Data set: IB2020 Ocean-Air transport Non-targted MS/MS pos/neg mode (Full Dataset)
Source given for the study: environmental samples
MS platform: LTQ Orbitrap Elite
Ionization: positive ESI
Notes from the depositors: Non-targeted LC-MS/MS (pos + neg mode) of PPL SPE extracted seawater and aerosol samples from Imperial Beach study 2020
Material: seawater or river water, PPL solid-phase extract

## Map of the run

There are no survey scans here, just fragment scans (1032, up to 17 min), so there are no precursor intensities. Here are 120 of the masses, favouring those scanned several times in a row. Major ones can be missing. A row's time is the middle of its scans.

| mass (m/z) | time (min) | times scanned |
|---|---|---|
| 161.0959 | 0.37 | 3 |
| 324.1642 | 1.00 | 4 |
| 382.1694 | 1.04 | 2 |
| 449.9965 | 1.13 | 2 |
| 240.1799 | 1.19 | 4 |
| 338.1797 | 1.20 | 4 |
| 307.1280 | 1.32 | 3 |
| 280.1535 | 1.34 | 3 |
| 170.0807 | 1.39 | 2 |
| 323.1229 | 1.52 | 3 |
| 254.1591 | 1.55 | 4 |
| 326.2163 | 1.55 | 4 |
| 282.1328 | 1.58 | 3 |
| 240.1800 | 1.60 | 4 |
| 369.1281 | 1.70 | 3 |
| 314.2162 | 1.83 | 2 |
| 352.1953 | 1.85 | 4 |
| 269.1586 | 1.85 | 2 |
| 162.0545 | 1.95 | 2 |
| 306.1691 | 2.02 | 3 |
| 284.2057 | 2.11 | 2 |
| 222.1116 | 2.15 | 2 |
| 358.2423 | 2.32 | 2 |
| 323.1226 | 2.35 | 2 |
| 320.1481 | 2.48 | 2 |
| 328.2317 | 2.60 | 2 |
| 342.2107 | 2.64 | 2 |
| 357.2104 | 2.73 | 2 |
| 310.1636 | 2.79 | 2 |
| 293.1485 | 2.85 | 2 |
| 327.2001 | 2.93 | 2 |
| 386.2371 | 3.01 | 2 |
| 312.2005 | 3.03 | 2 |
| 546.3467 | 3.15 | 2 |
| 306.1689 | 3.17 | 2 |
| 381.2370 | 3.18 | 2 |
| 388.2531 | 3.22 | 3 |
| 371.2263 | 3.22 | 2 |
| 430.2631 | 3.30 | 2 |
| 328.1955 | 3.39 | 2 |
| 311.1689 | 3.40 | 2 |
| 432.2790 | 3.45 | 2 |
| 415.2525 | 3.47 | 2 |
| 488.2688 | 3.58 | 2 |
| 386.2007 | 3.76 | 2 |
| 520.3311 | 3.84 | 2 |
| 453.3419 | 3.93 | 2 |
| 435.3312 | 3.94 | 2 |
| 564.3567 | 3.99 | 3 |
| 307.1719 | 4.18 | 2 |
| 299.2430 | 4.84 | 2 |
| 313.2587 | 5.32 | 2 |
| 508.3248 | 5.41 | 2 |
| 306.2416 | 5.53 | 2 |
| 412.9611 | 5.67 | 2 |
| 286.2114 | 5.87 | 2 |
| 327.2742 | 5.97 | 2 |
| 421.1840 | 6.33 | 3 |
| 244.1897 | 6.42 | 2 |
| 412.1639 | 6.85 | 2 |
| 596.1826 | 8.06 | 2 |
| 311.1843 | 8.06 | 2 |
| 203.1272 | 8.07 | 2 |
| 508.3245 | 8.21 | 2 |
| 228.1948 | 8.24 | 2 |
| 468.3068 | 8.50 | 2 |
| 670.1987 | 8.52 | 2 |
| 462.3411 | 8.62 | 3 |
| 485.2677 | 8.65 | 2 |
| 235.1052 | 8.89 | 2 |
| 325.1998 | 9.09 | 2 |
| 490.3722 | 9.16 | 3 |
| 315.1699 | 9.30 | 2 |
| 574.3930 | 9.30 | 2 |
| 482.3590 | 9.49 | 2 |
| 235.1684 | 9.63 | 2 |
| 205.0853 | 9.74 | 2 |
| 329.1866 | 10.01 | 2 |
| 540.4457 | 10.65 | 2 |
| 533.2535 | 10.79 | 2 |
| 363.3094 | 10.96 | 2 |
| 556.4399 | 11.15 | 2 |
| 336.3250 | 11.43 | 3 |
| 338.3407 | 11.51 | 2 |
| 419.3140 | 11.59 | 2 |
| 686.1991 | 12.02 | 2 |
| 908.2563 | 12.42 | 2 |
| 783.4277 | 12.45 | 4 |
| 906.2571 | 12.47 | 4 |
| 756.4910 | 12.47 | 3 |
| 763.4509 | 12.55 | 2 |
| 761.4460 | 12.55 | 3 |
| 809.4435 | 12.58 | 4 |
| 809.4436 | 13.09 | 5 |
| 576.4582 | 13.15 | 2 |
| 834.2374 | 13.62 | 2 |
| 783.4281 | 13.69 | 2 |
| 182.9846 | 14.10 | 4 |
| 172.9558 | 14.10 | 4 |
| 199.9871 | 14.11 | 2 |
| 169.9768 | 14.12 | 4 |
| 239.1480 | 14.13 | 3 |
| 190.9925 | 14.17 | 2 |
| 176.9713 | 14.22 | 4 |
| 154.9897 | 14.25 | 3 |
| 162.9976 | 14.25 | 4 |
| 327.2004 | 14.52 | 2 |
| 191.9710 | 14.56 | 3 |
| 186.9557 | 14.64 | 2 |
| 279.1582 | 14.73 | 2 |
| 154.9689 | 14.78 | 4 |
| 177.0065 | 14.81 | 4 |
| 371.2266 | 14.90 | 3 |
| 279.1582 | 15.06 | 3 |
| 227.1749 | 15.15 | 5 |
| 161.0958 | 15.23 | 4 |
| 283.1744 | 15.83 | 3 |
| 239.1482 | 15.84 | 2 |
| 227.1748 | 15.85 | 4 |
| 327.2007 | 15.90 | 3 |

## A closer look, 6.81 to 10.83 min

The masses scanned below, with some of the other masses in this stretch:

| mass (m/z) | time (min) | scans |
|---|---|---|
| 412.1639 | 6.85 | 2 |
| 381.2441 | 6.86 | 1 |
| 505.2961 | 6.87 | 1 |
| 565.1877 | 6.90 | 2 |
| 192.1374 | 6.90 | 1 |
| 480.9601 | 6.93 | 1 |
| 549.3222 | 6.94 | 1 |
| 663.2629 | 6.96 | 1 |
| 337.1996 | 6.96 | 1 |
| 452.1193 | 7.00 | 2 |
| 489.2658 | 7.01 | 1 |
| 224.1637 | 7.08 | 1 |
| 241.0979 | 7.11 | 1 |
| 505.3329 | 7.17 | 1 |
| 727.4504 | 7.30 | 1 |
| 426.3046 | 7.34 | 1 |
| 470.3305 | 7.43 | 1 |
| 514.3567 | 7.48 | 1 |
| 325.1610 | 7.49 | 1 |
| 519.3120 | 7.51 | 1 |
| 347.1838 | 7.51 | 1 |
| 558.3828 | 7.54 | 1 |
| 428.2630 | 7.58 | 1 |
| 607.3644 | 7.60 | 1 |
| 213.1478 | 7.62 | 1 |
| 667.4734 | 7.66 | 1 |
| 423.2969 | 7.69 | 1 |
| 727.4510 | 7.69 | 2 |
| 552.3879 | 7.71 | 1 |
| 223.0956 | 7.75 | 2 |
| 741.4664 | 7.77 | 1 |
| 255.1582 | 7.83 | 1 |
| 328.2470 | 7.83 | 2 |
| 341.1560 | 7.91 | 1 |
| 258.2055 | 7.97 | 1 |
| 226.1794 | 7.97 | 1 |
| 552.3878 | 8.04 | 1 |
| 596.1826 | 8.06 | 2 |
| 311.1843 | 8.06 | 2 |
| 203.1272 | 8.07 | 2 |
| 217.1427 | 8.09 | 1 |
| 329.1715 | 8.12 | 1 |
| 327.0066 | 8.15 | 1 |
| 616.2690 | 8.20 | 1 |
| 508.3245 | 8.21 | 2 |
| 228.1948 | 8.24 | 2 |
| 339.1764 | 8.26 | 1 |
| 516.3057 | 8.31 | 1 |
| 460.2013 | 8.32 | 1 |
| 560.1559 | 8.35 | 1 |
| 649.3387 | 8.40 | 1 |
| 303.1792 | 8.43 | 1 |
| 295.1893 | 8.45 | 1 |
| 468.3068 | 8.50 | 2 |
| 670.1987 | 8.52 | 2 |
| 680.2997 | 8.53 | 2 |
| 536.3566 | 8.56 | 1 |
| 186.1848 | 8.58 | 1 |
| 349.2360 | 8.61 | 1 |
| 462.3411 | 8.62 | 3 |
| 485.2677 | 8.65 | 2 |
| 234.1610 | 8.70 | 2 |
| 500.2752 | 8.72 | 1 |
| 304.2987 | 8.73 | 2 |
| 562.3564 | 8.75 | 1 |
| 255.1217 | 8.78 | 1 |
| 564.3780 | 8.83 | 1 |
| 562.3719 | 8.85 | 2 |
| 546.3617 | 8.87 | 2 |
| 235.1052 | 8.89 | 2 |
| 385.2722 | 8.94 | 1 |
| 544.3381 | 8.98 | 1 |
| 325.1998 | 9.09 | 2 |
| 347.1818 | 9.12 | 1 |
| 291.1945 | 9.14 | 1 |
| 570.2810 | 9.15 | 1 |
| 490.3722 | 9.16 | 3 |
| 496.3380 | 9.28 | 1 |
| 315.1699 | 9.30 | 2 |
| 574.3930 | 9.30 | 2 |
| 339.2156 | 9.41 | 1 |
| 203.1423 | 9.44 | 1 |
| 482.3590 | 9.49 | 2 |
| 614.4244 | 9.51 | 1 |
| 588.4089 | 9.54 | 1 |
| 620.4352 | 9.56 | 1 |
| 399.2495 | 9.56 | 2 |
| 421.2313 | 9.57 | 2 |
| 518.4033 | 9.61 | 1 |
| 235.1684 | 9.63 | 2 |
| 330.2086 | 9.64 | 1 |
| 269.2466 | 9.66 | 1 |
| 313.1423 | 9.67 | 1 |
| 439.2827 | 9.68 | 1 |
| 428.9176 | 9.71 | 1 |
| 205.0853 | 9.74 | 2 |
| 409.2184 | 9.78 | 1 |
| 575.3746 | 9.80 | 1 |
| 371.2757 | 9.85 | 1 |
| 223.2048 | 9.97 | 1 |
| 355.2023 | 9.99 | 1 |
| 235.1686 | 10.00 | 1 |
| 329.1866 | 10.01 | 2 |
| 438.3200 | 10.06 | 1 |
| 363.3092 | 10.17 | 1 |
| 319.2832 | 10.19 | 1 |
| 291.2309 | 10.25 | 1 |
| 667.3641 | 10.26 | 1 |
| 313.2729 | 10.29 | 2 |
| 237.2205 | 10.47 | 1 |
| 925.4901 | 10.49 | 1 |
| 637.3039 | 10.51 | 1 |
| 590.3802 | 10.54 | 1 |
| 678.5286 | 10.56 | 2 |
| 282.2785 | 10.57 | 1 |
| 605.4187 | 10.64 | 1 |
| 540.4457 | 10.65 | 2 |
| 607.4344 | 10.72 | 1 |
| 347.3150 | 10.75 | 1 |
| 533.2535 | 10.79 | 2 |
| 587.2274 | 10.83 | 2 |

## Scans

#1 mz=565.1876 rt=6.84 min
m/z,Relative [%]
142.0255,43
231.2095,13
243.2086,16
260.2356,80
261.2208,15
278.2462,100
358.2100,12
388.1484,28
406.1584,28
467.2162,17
Formula: undetermined. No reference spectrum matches.

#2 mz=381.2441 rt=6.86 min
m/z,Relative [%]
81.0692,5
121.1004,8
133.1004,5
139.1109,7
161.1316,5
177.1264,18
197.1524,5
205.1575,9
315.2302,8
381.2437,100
Tentative formulas, best first: C22H37O3S+ 0.64. Under C22H37O3S+: peaks explained: 315.2302 C21H31O2+, 205.1575 C14H21O+, 197.1524 C12H21O2+, 177.1264 C12H17O+, 161.1316 C12H17+, 139.1109 C9H15O+, 133.1004 C10H13+, 121.1004 C9H13+, 81.0692 C6H9+. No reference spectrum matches.

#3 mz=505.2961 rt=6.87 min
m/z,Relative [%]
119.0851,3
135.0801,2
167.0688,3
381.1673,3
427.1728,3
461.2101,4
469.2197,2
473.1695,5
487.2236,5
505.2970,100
Likely formula C23H46O10 ([M+Na]+, ion C23H46NaO10+). Another ion of the same compound would help confirm this.
Peak assignments:
  505.2970 precursor
  167.0688 C9H11O3+
  135.0801 C9H11O+
  119.0851 C9H11+

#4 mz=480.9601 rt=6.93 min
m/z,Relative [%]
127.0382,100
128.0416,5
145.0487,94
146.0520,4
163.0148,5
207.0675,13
Fragments with one fitting formula: 145.0487 C6H9O4+, 127.0382 C6H7O3+. Formula: undetermined. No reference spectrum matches.

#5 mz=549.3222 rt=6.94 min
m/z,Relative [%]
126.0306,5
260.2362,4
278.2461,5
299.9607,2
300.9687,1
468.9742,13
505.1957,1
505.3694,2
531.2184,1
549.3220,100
The ion is C25H50NaO11+. Another ion of the same compound would help confirm this.

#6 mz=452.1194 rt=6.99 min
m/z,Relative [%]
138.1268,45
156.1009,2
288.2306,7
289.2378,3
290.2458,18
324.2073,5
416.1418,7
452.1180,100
Losses from the precursor: HCl to 416.1418. Fragments with one fitting formula: 138.1268 C9H16N+. Formula: undetermined. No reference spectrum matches.

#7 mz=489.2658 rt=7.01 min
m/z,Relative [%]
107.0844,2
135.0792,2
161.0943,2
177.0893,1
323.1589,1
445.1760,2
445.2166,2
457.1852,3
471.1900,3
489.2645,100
The ion is C22H42NaO10+. Another ion of the same compound would help confirm this.

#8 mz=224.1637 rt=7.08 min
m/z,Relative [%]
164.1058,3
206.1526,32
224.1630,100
Likely formula C13H21NO2 ([M+H]+, ion C13H22NO2+).
Peak assignments:
  224.1630 precursor
  206.1526 C13H20NO+ (loss of H2O)
  164.1058 C10H14NO+ (loss of C3H8O)

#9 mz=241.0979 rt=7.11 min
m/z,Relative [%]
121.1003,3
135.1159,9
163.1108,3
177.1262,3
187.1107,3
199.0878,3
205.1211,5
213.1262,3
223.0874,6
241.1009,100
Losses from the precursor: H2O to 223.0874, HCl to 205.1211, C2H2O to 199.0878. Fragments with one fitting formula: 163.1108 C11H15O+, 135.1159 C10H15+, 121.1003 C9H13+. Formula: undetermined. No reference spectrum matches.

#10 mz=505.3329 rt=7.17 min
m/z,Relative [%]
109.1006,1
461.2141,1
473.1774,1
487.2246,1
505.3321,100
The ion is C24H50NaO9+. Another ion of the same compound would help confirm this.

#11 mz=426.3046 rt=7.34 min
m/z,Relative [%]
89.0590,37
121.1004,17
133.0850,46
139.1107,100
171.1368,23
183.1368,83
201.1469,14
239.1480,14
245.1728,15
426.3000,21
Likely formula C20H40O8 ([M+NH4]+, ion C20H44NO8+).
Ranked candidates for C20H40O8 [M+NH4]+:
  COC(=O)CCCCCCCCOCCOCCOCCOCCOCCO (in silico), p=0.13
  other, p=0.87
Peak assignments:
  426.3000 precursor
  239.1480 C10H23O6+
  201.1469 C11H21O3+
  183.1368 C11H19O2+
  171.1368 C10H19O2+
  139.1107 C9H15O+
  133.0850 C6H13O3+
  121.1004 C9H13+
  89.0590 C4H9O2+

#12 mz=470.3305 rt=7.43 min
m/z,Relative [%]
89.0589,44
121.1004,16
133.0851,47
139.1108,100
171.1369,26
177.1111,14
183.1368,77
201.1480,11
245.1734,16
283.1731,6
Likely formula C22H44O9 ([M+NH4]+, ion C22H48NO9+). Likely class: Fatty Acyls.
Peak assignments:
  283.1731 C12H27O7+
  245.1734 C13H25O4+
  201.1480 C11H21O3+
  183.1368 C11H19O2+
  177.1111 C8H17O4+
  171.1369 C10H19O2+
  139.1108 C9H15O+
  133.0851 C6H13O3+
  121.1004 C9H13+
  89.0589 C4H9O2+

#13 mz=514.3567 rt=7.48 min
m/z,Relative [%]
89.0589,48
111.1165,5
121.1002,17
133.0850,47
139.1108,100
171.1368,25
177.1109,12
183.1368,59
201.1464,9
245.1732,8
Likely formula C24H48O10 ([M+NH4]+, ion C24H52NO10+). Likely class: Fatty Acyls.
Ranked candidates for C24H48O10 [M+NH4]+:
  COC(=O)CCCCCCCCOCCOCCOCCOCCOCCOCCOCCO (in silico), p=0.10
  other, p=0.90
Peak assignments:
  245.1732 C13H25O4+
  201.1464 C11H21O3+
  183.1368 C11H19O2+
  177.1109 C8H17O4+
  171.1368 C10H19O2+
  139.1108 C9H15O+
  133.0850 C6H13O3+
  121.1002 C9H13+
  111.1165 C8H15+
  89.0589 C4H9O2+

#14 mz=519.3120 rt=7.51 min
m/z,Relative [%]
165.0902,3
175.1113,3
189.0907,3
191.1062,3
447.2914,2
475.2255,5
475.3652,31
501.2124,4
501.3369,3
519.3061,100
Appears at about the same time as scan 13, and the two masses fit one molecule, C24H48O10, as [M+NH4]+ there and [M+Na]+ here. Going by this scan only: Fragments with one fitting formula: 165.0902 C10H13O2+. Formula: undetermined. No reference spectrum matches.

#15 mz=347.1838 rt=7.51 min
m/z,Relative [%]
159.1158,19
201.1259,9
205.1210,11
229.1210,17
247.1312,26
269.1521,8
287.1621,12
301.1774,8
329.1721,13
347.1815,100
The ion is C20H27O5+.
Peak assignments:
  347.1815 precursor
  329.1721 C20H25O4+ (loss of H2O)
  301.1774 C19H25O3+ (loss of CH2O2)
  287.1621 C18H23O3+ (loss of C2H4O2)
  269.1521 C18H21O2+ (loss of C2H6O3)
  247.1312 C15H19O3+
  229.1210 C15H17O2+
  205.1210 C13H17O2+
  201.1259 C14H17O+
  159.1158 C12H15+

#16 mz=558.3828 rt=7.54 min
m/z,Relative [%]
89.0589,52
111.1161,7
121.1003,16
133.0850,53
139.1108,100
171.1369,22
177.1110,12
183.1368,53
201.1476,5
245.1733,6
Likely formula C26H52O11 ([M+NH4]+, ion C26H56NO11+). Likely class: Fatty Acyls.
Ranked candidates for C26H52O11 [M+NH4]+:
  COC(=O)CCCCCCCCOCCOCCOCCOCCOCCOCCOCCOCCO (in silico), p=0.14
  other, p=0.86
Peak assignments:
  245.1733 C13H25O4+
  201.1476 C11H21O3+
  183.1368 C11H19O2+
  177.1110 C8H17O4+
  171.1369 C10H19O2+
  139.1108 C9H15O+
  133.0850 C6H13O3+
  121.1003 C9H13+
  111.1161 C8H15+
  89.0589 C4H9O2+

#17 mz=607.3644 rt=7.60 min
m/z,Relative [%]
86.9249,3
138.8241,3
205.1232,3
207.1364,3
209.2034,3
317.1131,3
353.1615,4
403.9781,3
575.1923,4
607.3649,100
The ion is C28H56NaO12+. Another ion of the same compound would help confirm this.

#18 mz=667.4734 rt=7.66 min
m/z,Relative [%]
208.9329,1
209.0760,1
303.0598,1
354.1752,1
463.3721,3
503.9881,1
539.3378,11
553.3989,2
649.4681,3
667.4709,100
Formula: undetermined. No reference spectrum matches.

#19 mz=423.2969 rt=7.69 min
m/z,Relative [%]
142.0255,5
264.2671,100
[M+H]+ of C20H43N2O5P; a weak lead is Sphingosyl PE (d18:1), CCCCCCCCCCCCCC=CC(O)C(N)COP(=O)(O)OCCN or something close to it.
Ranked candidates for C20H43N2O5P [M+H]+:
  Sphingosyl PE (d18:1), CCCCCCCCCCCCCC=CC(O)C(N)COP(=O)(O)OCCN, p=0.37
  other, p=0.63
Peak assignments:
  264.2671 C18H34N+
  142.0255 C2H9NO4P+

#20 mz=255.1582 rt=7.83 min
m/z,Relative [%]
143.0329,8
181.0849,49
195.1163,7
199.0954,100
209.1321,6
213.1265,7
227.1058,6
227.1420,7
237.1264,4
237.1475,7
Likely formula C14H22O4 ([M+H]+, ion C14H23O4+).
Ranked candidates for C14H22O4 [M+H]+:
  dibutyl hex-3-ynedioate, CCCCOC(=O)CC#CCC(=O)OCCCC, p=0.06
  dibutyl 2,3-dimethylidenebutanedioate, C=C(C(=C)C(=O)OCCCC)C(=O)OCCCC, p=0.05
  other, p=0.89
Peak assignments:
  237.1475 C14H21O3+ (loss of H2O)
  199.0954 C10H15O4+ (loss of C4H8)
  181.0849 C10H13O3+ (loss of C4H10O)
  143.0329 C6H7O4+

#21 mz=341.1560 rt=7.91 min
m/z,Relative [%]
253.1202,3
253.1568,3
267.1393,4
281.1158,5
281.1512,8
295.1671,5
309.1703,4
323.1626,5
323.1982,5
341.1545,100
Reads as calcium adduct ion (CaC15H29N2O2S+).

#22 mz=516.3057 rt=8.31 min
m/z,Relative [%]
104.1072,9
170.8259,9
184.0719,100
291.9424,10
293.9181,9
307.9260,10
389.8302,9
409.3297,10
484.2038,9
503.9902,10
[M+H]+ of LPC 18:4, C26H46NO7P (rule-based lipid annotation). The chain is known only by its carbons and double bonds.
Peak assignments:
  409.3297 C25H45O4+
  184.0719 C5H15NO4P+
  104.1072 C5H14NO+

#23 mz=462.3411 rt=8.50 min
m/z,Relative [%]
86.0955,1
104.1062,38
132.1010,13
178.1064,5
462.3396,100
The ion is C24H48NO7+.
Peak assignments:
  462.3396 precursor
  178.1064 C7H16NO4+
  132.1010 C6H14NO2+
  104.1062 C5H14NO+

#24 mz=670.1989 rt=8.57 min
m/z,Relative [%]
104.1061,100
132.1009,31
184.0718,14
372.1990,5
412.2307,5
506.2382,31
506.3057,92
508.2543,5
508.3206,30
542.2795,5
Fragments with one fitting formula: 132.1009 C6H14NO2+, 104.1061 C5H14NO+. Possible markers: 104.1061 (choline). Formula: undetermined. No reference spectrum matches.

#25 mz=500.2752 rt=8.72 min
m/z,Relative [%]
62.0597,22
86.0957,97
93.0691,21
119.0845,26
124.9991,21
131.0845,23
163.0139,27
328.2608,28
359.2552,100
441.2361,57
The ion is C25H43NO7P+. Likely class: Glycerophospholipids.
Peak assignments:
  441.2361 C23H38O6P+ (loss of C2H5NO)
  359.2552 C23H35O3+
  328.2608 C22H34NO+
  163.0139 C5H8O4P+
  131.0845 C10H11+
  124.9991 C2H6O4P+
  119.0845 C9H11+
  93.0691 C7H9+
  86.0957 C5H12N+
  62.0597 C2H8NO+

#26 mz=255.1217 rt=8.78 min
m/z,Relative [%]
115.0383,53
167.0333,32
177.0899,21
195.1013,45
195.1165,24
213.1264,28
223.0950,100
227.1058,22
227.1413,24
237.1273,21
Ion formula probably C13H19O5+.

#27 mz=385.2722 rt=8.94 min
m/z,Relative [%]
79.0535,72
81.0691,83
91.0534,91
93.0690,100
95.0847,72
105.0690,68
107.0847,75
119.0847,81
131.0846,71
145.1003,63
Fragments with one fitting formula: 145.1003 C11H13+, 131.0846 C10H11+, 119.0847 C9H11+, 107.0847 C8H11+, 105.0690 C8H9+, 95.0847 C7H11+, 93.0690 C7H9+, 91.0534 C7H7+, 81.0691 C6H9+, 79.0535 C6H7+. Possible markers: 91.0534 (benzyl or tropylium). Formula: undetermined. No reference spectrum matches.

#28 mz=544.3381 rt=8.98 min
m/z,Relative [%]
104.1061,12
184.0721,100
Fragments are those of a lysophosphatidylcholine. Mass fits LPC 20:4, C28H50NO7P, as [M+H]+. The chain is known only by its carbons and double bonds.
Peak assignments:
  184.0721 C5H15NO4P+
  104.1061 C5H14NO+

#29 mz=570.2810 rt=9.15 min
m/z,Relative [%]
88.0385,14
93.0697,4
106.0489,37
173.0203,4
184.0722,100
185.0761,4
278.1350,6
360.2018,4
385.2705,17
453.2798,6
Tentatively the lipid LPS 22:6 (C28H44NO9P, [M+H]+).
Peak assignments:
  385.2705 C25H37O3+
  184.0722 C5H15NO4P+
  173.0203 C3H10O6P+
  106.0489 C3H8NO3+
  93.0697 C7H9+
  88.0385 C3H6NO2+

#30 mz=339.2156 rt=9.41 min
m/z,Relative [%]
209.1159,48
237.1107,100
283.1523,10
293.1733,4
Likely formula C19H30O5 ([M+H]+, ion C19H31O5+). Likely class: Carboxylic acids and derivatives.
Peak assignments:
  293.1733 C17H25O4+ (loss of C2H6O)
  283.1523 C15H23O5+ (loss of C4H8)
  237.1107 C13H17O4+
  209.1159 C12H17O3+

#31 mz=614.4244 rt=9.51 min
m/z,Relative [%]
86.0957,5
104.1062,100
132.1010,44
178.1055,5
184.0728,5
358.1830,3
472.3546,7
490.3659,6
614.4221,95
Fragments with one fitting formula: 132.1010 C6H14NO2+, 104.1062 C5H14NO+, 86.0957 C5H12N+. Possible markers: 104.1062 (choline). Formula: undetermined. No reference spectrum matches.

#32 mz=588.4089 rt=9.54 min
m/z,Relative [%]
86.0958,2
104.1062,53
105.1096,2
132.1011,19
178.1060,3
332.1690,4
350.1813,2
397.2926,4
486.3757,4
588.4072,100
Tentative formulas, best first: C31H58NO9+ 0.82. Under C31H58NO9+: assigned ions: 486.3757 C27H52NO6+, 397.2926 C23H41O5+, 332.1690 C15H26NO7+, 178.1060 C7H16NO4+. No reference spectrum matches.

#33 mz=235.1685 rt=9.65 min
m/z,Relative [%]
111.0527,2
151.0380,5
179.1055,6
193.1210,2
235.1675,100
Likely formula C15H22O2 ([M+H]+, ion C15H23O2+).
Peak assignments:
  235.1675 precursor
  193.1210 C12H17O2+ (loss of C3H6)
  179.1055 C11H15O2+ (loss of C4H8)

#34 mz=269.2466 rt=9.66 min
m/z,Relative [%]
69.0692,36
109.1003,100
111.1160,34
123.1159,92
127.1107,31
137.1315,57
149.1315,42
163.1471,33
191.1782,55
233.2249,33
Likely formula C17H32O2 ([M+H]+, ion C17H33O2+).
Ranked candidates for C17H32O2 [M+H]+:
  CC(O)CC1C(C)(O)CCC2C(C)(C)CCCC21C, p=0.12
  CC1CC(C)(C)C2CCC(C)(O)C(CCO)C2(C)C1, p=0.03
  other, p=0.85
Peak assignments:
  233.2249 C17H29+ (loss of 2 H2O)
  191.1782 C14H23+
  137.1315 C10H17+
  127.1107 C8H15O+
  123.1159 C9H15+
  111.1160 C8H15+
  109.1003 C8H13+
  69.0692 C5H9+

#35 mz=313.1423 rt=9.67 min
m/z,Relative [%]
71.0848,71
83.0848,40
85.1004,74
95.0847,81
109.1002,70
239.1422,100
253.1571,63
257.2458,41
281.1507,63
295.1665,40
The ion is C19H21O4+.
Peak assignments:
  239.1422 C17H19O+ (loss of C2H2O3)
  109.1002 C8H13+
  95.0847 C7H11+
  85.1004 C6H13+
  83.0848 C6H11+
  71.0848 C5H11+

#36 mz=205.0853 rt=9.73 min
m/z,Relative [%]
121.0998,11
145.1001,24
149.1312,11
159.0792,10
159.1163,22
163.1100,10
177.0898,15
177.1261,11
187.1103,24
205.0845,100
The ion is C12H13O3+. May be an in-source fragment.

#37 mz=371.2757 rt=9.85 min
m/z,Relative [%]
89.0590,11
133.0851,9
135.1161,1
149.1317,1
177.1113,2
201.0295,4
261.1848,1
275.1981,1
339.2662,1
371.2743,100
Likely formula C19H40O5 ([M+Na]+, ion C19H40NaO5+). Likely class: Organooxygen compounds. Another ion of the same compound would help confirm this.
Peak assignments:
  371.2743 precursor
  149.1317 C11H17+
  135.1161 C10H15+

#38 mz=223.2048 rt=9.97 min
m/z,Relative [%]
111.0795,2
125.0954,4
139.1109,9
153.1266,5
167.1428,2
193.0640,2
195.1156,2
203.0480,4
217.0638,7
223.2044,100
Likely formula C15H26O ([M+H]+, ion C15H27O+).
Peak assignments:
  223.2044 precursor
  167.1428 C11H19O+ (loss of C4H8)
  153.1266 C10H17O+ (loss of C5H10)
  139.1109 C9H15O+ (loss of C6H12)
  125.0954 C8H13O+ (loss of C7H14)
  111.0795 C7H11O+

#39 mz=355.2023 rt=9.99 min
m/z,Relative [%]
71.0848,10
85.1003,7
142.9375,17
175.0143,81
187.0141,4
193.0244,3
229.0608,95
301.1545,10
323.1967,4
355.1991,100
Likely formula C19H31O4P ([M+H]+, ion C19H32O4P+). Likely class: Organic phosphoric acids and derivatives.
Peak assignments:
  355.1991 precursor
  301.1545 C15H26O4P+ (loss of C4H6)
  229.0608 C10H14O4P+
  187.0141 C7H8O4P+
  175.0143 C6H8O4P+
  85.1003 C6H13+
  71.0848 C5H11+

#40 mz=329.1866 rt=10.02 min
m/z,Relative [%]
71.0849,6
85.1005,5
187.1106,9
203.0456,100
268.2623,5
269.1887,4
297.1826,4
Fragments with one fitting formula: 71.0849 C5H11+. Tentative formulas, best first: C17H30O4P+ 0.15. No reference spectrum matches.

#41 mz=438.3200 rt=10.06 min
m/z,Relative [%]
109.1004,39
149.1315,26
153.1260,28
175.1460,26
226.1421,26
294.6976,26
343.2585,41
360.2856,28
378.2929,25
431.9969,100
The ion is C25H44NO5+. This scan alone may not settle the call.

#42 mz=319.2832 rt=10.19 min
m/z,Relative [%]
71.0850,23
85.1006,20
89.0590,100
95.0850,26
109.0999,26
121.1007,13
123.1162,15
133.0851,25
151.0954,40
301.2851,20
Likely formula C18H38O4 ([M+H]+, ion C18H39O4+).
Ranked candidates for C18H38O4 [M+H]+:
  Triethylene Glycol Monododecyl Ether, CCCCCCCCCCCCOCCOCCOCCO, p=0.20
  other, p=0.80
Peak assignments:
  151.0954 C6H15O4+
  123.1162 C9H15+
  121.1007 C9H13+
  109.0999 C8H13+
  95.0850 C7H11+
  85.1006 C6H13+
  71.0850 C5H11+

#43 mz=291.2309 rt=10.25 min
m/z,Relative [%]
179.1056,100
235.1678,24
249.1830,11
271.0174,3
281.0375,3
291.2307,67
The ion is C19H31O2+.
Peak assignments:
  291.2307 precursor
  249.1830 C16H25O2+ (loss of C3H6)
  235.1678 C15H23O2+ (loss of C4H8)
  179.1056 C11H15O2+

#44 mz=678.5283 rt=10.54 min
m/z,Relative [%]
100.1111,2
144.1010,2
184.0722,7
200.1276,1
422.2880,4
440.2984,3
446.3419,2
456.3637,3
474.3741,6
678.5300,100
Fragments with one fitting formula: 144.1010 C7H14NO2+, 100.1111 C6H14N+. Formula: undetermined. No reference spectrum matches.

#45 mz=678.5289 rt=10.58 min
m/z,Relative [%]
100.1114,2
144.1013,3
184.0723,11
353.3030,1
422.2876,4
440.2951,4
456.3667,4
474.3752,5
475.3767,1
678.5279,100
Fragments with one fitting formula: 144.1013 C7H14NO2+, 100.1114 C6H14N+. Formula: undetermined. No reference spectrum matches.

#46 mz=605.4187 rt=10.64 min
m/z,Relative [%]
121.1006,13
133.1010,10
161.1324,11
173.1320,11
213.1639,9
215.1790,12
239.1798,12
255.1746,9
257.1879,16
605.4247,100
Fragments with one fitting formula: 121.1006 C9H13+. Formula: undetermined. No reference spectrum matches.

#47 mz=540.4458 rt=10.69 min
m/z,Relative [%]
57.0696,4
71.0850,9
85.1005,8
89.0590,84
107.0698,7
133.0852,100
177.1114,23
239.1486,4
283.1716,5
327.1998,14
[M+NH4]+ of C28H58O8; a weak lead is CCCCCCCCCCCCCCOCCOCCOCCOCCOCCOCCOCCO or something close to it. Likely class: Organooxygen compounds.
Peak assignments:
  327.1998 C14H31O8+
  107.0698 C4H11O3+
  85.1005 C6H13+
  71.0850 C5H11+
  57.0696 C4H9+

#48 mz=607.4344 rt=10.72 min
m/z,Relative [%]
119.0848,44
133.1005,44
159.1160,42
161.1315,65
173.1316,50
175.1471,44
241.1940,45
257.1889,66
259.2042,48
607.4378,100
Fragments with one fitting formula: 173.1316 C13H17+, 161.1315 C12H17+, 159.1160 C12H15+, 133.1005 C10H13+, 119.0848 C9H11+. Tentative formulas, best first: C39H59O5+ 0.42. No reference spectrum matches.

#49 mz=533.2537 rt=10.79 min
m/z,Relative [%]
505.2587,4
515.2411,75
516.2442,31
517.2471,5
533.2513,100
Ion formula probably C33H33N4O3+.
Peak assignments:
  533.2513 precursor
  515.2411 C33H31N4O2+ (loss of H2O)

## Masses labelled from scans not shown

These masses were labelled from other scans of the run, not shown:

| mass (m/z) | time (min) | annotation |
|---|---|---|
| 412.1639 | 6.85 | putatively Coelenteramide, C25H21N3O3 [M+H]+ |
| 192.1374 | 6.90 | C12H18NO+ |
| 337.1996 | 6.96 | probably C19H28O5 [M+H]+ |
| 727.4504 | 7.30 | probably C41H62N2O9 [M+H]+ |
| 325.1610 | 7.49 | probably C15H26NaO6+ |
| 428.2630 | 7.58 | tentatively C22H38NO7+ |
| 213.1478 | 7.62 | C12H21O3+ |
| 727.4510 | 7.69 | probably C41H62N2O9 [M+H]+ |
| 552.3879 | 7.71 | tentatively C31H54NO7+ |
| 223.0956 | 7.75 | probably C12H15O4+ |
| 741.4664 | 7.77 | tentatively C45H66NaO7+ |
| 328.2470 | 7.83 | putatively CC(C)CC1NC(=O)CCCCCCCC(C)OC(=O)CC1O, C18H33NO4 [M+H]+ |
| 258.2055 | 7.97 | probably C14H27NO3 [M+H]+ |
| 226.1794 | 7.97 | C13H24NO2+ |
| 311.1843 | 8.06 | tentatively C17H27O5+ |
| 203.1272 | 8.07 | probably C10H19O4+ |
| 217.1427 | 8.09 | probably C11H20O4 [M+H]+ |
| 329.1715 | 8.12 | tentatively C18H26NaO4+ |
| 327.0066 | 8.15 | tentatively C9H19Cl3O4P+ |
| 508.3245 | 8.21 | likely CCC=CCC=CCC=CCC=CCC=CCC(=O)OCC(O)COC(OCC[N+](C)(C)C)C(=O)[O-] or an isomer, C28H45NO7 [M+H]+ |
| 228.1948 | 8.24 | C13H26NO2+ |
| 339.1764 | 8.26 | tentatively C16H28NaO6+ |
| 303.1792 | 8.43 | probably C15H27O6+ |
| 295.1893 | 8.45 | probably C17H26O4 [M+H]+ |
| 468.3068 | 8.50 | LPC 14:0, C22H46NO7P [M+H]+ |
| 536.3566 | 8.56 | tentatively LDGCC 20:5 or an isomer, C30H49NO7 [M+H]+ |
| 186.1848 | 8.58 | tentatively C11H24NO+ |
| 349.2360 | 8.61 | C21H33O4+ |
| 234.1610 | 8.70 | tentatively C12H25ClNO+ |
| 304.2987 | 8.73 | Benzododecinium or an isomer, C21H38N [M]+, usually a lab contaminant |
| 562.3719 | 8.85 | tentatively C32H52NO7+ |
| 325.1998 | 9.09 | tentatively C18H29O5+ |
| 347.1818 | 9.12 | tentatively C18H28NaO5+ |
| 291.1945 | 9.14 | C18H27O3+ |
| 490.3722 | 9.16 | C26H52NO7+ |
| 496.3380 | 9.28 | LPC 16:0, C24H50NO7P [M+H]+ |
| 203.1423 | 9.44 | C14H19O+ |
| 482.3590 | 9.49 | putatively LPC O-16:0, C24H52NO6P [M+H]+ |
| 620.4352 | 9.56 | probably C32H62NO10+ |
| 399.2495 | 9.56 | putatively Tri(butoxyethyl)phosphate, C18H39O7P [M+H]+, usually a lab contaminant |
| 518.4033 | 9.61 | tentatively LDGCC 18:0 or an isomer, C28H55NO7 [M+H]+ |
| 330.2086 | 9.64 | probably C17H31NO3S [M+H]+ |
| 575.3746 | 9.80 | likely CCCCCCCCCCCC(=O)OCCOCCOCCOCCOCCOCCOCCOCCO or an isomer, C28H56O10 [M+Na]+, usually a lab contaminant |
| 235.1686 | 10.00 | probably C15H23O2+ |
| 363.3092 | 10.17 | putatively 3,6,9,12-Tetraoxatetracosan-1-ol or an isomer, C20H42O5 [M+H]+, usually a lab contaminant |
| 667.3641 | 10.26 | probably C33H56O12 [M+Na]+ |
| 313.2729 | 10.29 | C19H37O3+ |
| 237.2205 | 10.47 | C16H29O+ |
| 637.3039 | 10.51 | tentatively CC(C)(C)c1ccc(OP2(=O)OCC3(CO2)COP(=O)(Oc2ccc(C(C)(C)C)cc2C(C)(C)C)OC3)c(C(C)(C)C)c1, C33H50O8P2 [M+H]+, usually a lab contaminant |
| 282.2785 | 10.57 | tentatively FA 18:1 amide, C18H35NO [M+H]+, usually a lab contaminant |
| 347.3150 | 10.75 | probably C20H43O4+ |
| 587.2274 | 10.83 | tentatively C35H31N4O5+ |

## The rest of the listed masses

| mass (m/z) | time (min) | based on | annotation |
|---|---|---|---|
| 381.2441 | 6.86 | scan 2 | unknown |
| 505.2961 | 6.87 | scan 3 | probably C23H46O10 [M+Na]+ |
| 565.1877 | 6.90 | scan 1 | unknown |
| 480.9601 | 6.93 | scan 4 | unknown |
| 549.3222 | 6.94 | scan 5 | probably C25H50NaO11+ |
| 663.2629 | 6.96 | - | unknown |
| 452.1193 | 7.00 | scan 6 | unknown |
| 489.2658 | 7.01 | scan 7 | probably C22H42NaO10+ |
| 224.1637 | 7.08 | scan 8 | probably C13H21NO2 [M+H]+ |
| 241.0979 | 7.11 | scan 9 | unknown |
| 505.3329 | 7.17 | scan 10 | probably C24H50NaO9+ |
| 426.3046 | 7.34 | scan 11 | probably C20H40O8 [M+NH4]+ |
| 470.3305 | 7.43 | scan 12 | probably C22H44O9 [M+NH4]+ |
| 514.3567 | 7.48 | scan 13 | probably C24H48O10 [M+NH4]+ |
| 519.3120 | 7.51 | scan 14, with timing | probably [M+Na]+ of the molecule that gives 514.3567 (C24H48O10) |
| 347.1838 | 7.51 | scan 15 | C20H27O5+ |
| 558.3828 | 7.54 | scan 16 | probably C26H52O11 [M+NH4]+ |
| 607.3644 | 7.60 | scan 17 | probably C28H56NaO12+ |
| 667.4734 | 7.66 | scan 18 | unknown |
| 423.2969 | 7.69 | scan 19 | tentatively Sphingosyl PE (d18:1) or an isomer, C20H43N2O5P [M+H]+ |
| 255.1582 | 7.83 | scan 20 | probably C14H22O4 [M+H]+ |
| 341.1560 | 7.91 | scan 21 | probably a calcium adduct ion |
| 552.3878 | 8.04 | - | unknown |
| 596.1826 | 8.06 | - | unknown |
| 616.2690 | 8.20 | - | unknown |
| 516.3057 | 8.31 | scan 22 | LPC 18:4, C26H46NO7P [M+H]+ |
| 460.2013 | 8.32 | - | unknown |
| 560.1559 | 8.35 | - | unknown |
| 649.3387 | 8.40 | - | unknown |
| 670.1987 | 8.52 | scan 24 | unknown |
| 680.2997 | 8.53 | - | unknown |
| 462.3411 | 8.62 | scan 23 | C24H48NO7+ |
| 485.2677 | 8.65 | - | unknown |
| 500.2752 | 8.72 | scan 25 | C25H43NO7P+ |
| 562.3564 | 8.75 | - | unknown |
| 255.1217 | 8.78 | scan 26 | tentatively C13H19O5+ |
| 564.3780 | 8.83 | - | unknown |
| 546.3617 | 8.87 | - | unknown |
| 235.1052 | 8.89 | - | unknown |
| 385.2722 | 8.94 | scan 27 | unknown |
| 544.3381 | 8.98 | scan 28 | LPC 20:4, C28H50NO7P [M+H]+ |
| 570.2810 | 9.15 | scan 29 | tentatively LPS 22:6, C28H44NO9P [M+H]+ |
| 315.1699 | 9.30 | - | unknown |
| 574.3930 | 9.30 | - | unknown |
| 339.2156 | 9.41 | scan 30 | probably C19H30O5 [M+H]+ |
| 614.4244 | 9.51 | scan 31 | unknown |
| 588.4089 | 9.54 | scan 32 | unknown |
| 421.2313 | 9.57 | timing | probably [M+Na]+ of the molecule that gives 399.2495 (putatively Tri(butoxyethyl)phosphate), usually a lab contaminant |
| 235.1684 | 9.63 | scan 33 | probably C15H22O2 [M+H]+ |
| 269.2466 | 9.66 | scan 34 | probably C17H32O2 [M+H]+ |
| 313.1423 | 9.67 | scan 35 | C19H21O4+ |
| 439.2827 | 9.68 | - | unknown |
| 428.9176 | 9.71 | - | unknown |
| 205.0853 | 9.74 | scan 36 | probably C12H13O3+ |
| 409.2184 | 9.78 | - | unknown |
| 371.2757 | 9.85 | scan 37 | probably C19H40O5 [M+Na]+ |
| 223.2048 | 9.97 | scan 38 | probably C15H26O [M+H]+ |
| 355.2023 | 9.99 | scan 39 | probably C19H31O4P [M+H]+ |
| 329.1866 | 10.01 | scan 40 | unknown |
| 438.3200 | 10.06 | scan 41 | probably C25H44NO5+ |
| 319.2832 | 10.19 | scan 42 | probably C18H38O4 [M+H]+ |
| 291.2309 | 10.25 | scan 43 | C19H31O2+ |
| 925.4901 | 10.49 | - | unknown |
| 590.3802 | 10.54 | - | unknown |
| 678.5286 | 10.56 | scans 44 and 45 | unknown |
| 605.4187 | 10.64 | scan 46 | unknown |
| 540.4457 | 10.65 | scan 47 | tentatively CCCCCCCCCCCCCCOCCOCCOCCOCCOCCOCCOCCO or an isomer, C28H58O8 [M+NH4]+, usually a lab contaminant |
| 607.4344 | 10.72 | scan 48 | unknown |
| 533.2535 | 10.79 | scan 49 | tentatively C33H33N4O3+ |

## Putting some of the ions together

- At 7.48 min, 2 masses probably come from one molecule, C24H48O10: 514.3567 [M+NH4]+ and 519.3120 [M+Na]+.
- At 9.56 min, 2 masses probably come from one molecule, putatively Tri(butoxyethyl)phosphate (C18H39O7P), usually a lab contaminant: 399.2495 [M+H]+ and 421.2313 [M+Na]+.